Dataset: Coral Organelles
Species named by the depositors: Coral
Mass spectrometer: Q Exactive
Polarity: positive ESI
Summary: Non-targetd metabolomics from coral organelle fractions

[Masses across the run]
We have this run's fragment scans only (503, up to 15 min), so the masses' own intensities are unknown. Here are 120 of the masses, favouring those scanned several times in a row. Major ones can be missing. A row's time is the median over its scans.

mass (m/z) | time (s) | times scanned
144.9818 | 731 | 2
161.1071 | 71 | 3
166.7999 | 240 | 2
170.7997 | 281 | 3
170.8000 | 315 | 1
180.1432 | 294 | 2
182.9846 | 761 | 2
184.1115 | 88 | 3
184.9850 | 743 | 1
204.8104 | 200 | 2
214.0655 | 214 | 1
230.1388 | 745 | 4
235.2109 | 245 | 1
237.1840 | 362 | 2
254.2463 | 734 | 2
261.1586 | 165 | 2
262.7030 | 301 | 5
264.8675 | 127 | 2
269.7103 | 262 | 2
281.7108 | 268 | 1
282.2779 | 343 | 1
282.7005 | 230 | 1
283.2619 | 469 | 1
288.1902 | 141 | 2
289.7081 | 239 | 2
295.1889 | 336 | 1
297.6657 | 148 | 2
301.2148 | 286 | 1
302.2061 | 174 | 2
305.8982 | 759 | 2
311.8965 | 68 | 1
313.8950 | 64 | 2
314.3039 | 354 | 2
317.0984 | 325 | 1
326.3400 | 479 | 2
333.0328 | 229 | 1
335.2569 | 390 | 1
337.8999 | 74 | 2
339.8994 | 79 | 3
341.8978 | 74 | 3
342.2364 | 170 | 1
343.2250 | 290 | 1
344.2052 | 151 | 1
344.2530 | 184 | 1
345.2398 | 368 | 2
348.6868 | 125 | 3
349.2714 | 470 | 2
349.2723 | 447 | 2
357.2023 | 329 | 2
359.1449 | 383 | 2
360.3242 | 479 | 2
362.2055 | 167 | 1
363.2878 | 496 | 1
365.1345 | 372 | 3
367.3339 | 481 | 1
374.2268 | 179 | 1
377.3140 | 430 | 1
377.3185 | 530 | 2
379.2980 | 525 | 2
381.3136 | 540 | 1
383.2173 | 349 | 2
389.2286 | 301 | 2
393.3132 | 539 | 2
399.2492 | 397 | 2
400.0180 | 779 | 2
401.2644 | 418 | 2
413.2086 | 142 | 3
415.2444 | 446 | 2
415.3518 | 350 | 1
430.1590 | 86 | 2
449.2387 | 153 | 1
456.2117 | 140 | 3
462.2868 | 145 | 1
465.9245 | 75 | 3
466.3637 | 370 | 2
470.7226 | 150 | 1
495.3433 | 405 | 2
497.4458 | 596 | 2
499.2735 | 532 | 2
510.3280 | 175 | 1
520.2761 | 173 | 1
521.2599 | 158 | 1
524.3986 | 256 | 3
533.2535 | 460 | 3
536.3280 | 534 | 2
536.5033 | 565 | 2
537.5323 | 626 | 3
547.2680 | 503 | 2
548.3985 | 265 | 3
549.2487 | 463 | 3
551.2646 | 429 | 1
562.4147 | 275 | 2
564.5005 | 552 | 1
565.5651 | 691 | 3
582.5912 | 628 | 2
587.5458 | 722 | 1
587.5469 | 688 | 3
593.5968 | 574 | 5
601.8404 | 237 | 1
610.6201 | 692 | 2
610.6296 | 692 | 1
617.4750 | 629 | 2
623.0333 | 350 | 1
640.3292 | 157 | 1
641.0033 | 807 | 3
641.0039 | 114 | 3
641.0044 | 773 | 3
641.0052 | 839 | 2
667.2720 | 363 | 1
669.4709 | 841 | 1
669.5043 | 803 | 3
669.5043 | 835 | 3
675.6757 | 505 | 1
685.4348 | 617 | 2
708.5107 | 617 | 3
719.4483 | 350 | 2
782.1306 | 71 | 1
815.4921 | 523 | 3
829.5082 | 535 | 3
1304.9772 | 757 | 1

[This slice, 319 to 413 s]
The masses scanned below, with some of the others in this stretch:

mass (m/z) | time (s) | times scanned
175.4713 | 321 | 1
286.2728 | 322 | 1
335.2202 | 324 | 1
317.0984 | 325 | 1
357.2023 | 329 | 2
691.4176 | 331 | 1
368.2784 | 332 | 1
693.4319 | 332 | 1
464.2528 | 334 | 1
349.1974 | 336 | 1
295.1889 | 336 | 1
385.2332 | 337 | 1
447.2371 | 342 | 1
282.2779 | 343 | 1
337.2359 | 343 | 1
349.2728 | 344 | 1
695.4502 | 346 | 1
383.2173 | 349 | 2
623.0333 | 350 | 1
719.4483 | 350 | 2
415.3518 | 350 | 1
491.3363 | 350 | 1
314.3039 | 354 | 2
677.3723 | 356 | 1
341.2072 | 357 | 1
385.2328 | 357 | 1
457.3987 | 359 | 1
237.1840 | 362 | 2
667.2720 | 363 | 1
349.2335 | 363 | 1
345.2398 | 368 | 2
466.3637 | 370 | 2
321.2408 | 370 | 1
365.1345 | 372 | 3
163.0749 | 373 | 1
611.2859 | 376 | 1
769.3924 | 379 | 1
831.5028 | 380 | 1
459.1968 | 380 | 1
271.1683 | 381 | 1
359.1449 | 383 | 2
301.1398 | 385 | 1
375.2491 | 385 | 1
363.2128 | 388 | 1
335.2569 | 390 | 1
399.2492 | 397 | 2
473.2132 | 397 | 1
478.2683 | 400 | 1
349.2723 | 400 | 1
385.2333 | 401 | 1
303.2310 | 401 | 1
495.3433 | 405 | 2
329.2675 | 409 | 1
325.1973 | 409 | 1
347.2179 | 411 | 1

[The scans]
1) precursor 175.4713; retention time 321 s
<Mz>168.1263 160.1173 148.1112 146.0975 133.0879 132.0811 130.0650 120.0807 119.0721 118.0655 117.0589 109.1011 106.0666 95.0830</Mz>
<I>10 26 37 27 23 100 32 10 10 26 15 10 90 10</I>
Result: No formula scored well. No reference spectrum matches.

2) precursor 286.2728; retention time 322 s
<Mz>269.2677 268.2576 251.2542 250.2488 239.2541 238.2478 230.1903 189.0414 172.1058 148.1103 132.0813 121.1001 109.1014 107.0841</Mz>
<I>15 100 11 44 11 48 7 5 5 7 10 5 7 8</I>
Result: No formula scored well. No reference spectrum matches.

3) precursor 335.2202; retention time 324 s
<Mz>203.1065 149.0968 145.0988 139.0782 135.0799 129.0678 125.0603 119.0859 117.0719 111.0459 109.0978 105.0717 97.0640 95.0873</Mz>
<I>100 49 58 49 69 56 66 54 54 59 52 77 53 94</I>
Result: By mass alone: 125.0603 C7H9O2+, 119.0859 C9H11+. No formula scored well. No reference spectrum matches.

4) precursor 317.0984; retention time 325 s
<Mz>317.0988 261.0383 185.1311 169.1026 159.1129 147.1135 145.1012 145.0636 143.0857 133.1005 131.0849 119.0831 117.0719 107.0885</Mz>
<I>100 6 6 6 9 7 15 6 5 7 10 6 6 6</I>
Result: Best ion formula, uncertain: C15H18NaO6+. This ion alone may not settle the call.

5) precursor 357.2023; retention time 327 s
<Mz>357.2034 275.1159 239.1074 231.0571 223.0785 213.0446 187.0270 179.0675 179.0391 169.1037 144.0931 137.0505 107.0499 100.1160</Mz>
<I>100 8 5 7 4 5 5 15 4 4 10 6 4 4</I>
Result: No formula scored well. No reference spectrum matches.

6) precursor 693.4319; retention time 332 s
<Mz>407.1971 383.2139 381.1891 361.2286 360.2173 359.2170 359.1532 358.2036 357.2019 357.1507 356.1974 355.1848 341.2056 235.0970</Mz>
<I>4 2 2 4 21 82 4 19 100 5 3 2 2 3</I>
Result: Ranked ion formulas (unconfirmed): C37H61N2O10+ 0.17. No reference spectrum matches.

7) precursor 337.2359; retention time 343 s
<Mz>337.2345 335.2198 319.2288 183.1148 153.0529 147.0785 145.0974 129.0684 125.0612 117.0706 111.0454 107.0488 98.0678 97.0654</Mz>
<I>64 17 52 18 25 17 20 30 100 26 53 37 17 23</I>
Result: By mass alone: 145.0974 C6H13N2O2+, 117.0706 C9H9+, 97.0654 C6H9O+. No formula scored well. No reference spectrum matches.

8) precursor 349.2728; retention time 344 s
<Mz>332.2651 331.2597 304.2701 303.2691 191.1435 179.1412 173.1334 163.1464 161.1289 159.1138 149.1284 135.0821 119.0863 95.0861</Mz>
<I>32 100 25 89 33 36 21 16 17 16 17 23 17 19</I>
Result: Best ion formula, uncertain: C22H37O3+. The call may need more than this one scan.

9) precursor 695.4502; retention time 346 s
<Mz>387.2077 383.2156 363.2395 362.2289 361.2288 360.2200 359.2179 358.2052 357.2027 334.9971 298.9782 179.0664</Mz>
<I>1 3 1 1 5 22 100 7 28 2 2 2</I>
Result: Best ion formula, uncertain: C40H64NaO8+.

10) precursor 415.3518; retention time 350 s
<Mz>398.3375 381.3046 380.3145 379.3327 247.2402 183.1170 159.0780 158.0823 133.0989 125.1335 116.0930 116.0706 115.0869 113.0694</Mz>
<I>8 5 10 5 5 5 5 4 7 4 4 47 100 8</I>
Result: Best ion formula, uncertain: C23H47N2O4+.
Peak formulas, by exact mass: 379.3327 C23H43N2O2+ (loss of 2 H2O); 183.1170 C14H15+; 158.0823 C7H12NO3+; 125.1335 C9H17+; 116.0706 C5H10NO2+; 115.0869 C5H11N2O+

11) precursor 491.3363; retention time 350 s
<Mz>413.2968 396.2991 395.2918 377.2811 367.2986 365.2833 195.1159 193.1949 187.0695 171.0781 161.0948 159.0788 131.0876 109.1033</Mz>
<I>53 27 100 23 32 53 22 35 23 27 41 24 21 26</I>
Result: No formula scored well. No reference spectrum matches.

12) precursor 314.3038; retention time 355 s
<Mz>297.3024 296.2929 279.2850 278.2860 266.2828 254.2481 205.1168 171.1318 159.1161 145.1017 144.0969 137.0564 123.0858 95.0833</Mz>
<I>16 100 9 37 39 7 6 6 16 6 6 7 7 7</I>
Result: Mass differences fit H2O to 296.2929. No formula scored well. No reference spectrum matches.

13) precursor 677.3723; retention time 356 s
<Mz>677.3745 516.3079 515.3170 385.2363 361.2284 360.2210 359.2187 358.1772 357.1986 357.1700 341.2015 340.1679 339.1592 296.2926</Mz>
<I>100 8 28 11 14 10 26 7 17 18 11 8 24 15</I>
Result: No formula scored well. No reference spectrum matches.

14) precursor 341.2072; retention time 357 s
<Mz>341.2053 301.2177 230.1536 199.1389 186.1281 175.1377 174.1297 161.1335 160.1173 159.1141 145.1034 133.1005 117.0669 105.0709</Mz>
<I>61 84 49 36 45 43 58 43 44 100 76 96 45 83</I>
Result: No formula scored well. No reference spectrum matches.

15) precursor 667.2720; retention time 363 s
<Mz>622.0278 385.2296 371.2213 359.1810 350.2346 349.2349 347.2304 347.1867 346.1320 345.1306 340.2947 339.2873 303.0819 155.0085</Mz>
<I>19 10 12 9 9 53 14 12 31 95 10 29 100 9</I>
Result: Best ion formula, uncertain: C34H44NaO12+.
Peak formulas, by exact mass: 371.2213 C23H31O4+; 359.1810 C28H23+; 349.2349 C19H34NaO4+; 347.1867 C20H27O5+; 345.1306 C17H22NaO6+

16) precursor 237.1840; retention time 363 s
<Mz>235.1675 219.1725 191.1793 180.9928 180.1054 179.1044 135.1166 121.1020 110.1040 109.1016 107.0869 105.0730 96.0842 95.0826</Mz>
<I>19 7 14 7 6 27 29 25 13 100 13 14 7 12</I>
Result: Ion formula C15H25O2+; adduct and structure open. This scan alone may not settle the call.
Peak formulas, by exact mass: 191.1793 C14H23+ (loss of CH2O2); 135.1166 C10H15+; 121.1020 C9H13+; 109.1016 C8H13+

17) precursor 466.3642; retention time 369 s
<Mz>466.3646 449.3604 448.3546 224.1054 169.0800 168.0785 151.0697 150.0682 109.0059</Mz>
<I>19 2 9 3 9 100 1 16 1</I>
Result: Best ion formula, uncertain: C24H53NO5P+.
Peak formulas, by exact mass: 466.3646 C24H53NO5P+ precursor; 448.3546 C24H51NO4P+ (loss of H2O); 168.0785 C5H15NO3P+

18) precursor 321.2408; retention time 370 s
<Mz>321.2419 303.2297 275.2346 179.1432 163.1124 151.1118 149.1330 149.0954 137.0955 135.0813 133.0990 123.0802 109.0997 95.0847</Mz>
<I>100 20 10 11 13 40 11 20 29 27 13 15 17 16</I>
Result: Mass differences fit H2O to 303.2297, CH2O2 to 275.2346. By mass alone: 151.1118 C10H15O+, 123.0802 C8H11O+. No formula scored well. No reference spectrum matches.

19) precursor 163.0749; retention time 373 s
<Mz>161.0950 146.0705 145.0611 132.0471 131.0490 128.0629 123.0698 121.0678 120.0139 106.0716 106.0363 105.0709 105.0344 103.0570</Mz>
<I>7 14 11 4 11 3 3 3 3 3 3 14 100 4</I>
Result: Ion formula C10H11O2+; adduct and structure open. This scan alone may not settle the call.
Peak formulas, by exact mass: 131.0490 C9H7O+ (loss of CH4O); 105.0709 C8H9+ (loss of C2H2O2); 105.0344 C7H5O+ (loss of C3H6O)
Structure candidates for C10H10O2 [M+H]+, most likely first: Allyl benzoate, C=CCOC(=O)c1ccccc1, p=0.43; Benzoylacetone, CC(=O)CC(=O)c1ccccc1, p=0.16; something else, p=0.41

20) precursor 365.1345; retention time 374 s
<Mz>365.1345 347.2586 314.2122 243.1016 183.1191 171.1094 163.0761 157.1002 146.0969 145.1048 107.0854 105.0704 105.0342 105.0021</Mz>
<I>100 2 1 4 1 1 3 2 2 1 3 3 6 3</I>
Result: Best ion formula, uncertain: C20H22NaO5+. This ion alone may not settle the call.

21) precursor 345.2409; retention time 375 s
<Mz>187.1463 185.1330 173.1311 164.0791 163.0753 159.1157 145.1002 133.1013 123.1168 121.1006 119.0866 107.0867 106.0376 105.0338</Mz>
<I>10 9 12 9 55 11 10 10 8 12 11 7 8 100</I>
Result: By mass alone: 133.1013 C10H13+, 123.1168 C9H15+, 121.1006 C9H13+. No formula scored well. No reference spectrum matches.

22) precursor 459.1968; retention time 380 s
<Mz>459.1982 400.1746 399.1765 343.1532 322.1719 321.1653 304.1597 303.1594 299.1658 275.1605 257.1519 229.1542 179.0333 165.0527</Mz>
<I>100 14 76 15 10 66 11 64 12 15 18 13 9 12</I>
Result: Mass differences fit C2H4O2 to 399.1765. No formula scored well. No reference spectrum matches.

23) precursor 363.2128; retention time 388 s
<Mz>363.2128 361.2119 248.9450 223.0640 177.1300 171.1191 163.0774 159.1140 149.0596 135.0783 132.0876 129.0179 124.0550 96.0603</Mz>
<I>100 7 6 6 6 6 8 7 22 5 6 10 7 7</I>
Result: Best ion formula, uncertain: C19H32NaO5+. This ion alone may not settle the call.

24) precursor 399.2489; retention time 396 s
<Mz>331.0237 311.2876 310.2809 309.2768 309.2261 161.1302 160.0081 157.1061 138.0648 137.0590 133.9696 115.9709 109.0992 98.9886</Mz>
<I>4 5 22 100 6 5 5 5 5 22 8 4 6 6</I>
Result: Best ion formula, uncertain: C23H36NaO4+. This ion alone may not settle the call. Much of the strong signal is not assigned to this ion.

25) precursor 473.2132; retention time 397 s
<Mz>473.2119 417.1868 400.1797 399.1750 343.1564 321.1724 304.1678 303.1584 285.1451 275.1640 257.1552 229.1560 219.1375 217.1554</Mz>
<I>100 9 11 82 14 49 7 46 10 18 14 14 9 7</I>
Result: No formula scored well. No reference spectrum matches.

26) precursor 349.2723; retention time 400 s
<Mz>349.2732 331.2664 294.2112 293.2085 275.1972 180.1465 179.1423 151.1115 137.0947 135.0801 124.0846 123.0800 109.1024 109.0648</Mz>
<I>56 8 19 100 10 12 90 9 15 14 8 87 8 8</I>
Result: C22H37O3+; most likely C22H36O3 as [M+H]+. No structure assigned. This scan alone may not settle the call.
Peak formulas, by exact mass: 349.2732 C22H37O3+ precursor; 179.1423 C12H19O+; 151.1115 C10H15O+; 135.0801 C9H11O+; 123.0800 C8H11O+; 109.0648 C7H9O+
Structure candidates for C22H36O3 [M+H]+, most likely first: 12,15-Epoxy-13,14-dimethyleicosa-10,12,14-trienoic acid, CCCCCc1oc(C=CCCCCCCCCC(=O)O)c(C)c1C, p=0.36; 10-(4-octylfuran-3-yl)dec-8-enoic acid, CCCCCCCCc1cocc1CC=CCCCCCCC(=O)O, p=0.03; something else, p=0.61

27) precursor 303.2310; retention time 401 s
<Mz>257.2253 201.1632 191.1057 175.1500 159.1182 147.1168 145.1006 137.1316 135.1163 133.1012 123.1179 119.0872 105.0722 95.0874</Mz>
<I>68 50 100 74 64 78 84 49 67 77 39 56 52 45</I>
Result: Best ion formula, uncertain: C20H31O2+.

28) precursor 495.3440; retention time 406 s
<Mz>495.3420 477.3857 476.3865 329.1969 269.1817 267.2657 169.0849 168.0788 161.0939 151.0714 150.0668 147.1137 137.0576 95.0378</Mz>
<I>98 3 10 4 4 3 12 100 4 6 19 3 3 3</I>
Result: Best ion formula, uncertain: C30H48NaO4+.
Peak formulas, by exact mass: 495.3420 C30H48NaO4+ precursor; 168.0788 C9H12O3+•; 150.0668 C9H10O2+•
Structure candidates for C30H48O4 [M+Na]+, most likely first: Corosolic acid, CC1CCC2(C(=O)O)CCC3(C)C(=CCC4C5(C)CC(O)C(O)C(C)(C)C5CCC43C)C2C1C, p=0.26; something else, p=0.74

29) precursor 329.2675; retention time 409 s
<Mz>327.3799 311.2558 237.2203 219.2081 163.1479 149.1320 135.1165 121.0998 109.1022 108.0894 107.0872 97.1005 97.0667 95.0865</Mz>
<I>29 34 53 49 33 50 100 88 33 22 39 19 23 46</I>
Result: Mass differences fit H2O to 311.2558. No formula scored well. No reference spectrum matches.

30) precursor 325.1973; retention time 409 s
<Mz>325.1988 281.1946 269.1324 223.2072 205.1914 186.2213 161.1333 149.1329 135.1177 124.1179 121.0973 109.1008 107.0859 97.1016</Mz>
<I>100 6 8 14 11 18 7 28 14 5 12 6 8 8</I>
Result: By mass alone: 149.1329 C11H17+, 121.0973 C4H13N2O2+, 109.1008 C8H13+, 107.0859 C8H11+, 97.1016 C7H13+. No formula scored well. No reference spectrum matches.

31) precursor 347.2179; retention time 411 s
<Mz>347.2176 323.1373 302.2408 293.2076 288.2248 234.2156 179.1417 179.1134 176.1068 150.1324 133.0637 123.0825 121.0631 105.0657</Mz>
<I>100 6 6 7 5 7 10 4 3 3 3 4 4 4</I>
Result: By mass alone: 105.0657 C3H9N2O2+. No formula scored well. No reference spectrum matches.

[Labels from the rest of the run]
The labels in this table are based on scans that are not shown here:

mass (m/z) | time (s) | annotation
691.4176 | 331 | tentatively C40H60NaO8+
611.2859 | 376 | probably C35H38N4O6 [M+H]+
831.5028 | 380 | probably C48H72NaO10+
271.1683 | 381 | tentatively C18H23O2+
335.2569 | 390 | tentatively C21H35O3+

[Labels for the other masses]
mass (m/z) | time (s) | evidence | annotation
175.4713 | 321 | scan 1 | unknown
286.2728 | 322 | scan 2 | unknown
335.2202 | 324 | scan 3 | unknown
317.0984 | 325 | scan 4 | tentatively C15H18NaO6+
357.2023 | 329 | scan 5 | unknown
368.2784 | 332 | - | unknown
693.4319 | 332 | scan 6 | unknown
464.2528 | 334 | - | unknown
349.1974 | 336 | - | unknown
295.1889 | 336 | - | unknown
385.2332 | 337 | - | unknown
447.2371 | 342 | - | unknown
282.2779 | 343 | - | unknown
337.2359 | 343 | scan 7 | unknown
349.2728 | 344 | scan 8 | tentatively C22H37O3+
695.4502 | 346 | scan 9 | tentatively C40H64NaO8+
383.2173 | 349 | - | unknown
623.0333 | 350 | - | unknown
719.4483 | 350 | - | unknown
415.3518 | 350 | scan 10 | tentatively C23H47N2O4+
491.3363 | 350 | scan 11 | unknown
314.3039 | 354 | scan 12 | unknown
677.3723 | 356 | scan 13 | unknown
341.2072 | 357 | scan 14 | unknown
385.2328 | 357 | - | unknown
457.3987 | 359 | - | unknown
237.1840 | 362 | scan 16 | probably C15H25O2+
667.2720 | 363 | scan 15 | tentatively C34H44NaO12+
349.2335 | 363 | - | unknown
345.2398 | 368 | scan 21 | unknown
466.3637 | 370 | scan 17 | tentatively C24H53NO5P+
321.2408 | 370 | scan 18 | unknown
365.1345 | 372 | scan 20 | tentatively C20H22NaO5+
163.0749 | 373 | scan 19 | probably C10H11O2+
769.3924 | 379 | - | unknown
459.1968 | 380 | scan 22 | unknown
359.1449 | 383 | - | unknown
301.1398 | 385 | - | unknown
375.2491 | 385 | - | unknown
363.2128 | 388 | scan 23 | tentatively C19H32NaO5+
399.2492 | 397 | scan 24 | tentatively C23H36NaO4+ (the spectrum may be mixed)
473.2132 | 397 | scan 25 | unknown
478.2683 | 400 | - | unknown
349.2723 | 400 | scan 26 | probably C22H36O3 [M+H]+
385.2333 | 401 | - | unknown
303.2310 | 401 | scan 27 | tentatively C20H31O2+
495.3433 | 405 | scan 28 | tentatively C30H48NaO4+
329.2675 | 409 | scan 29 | unknown
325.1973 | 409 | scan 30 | unknown
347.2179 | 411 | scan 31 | unknown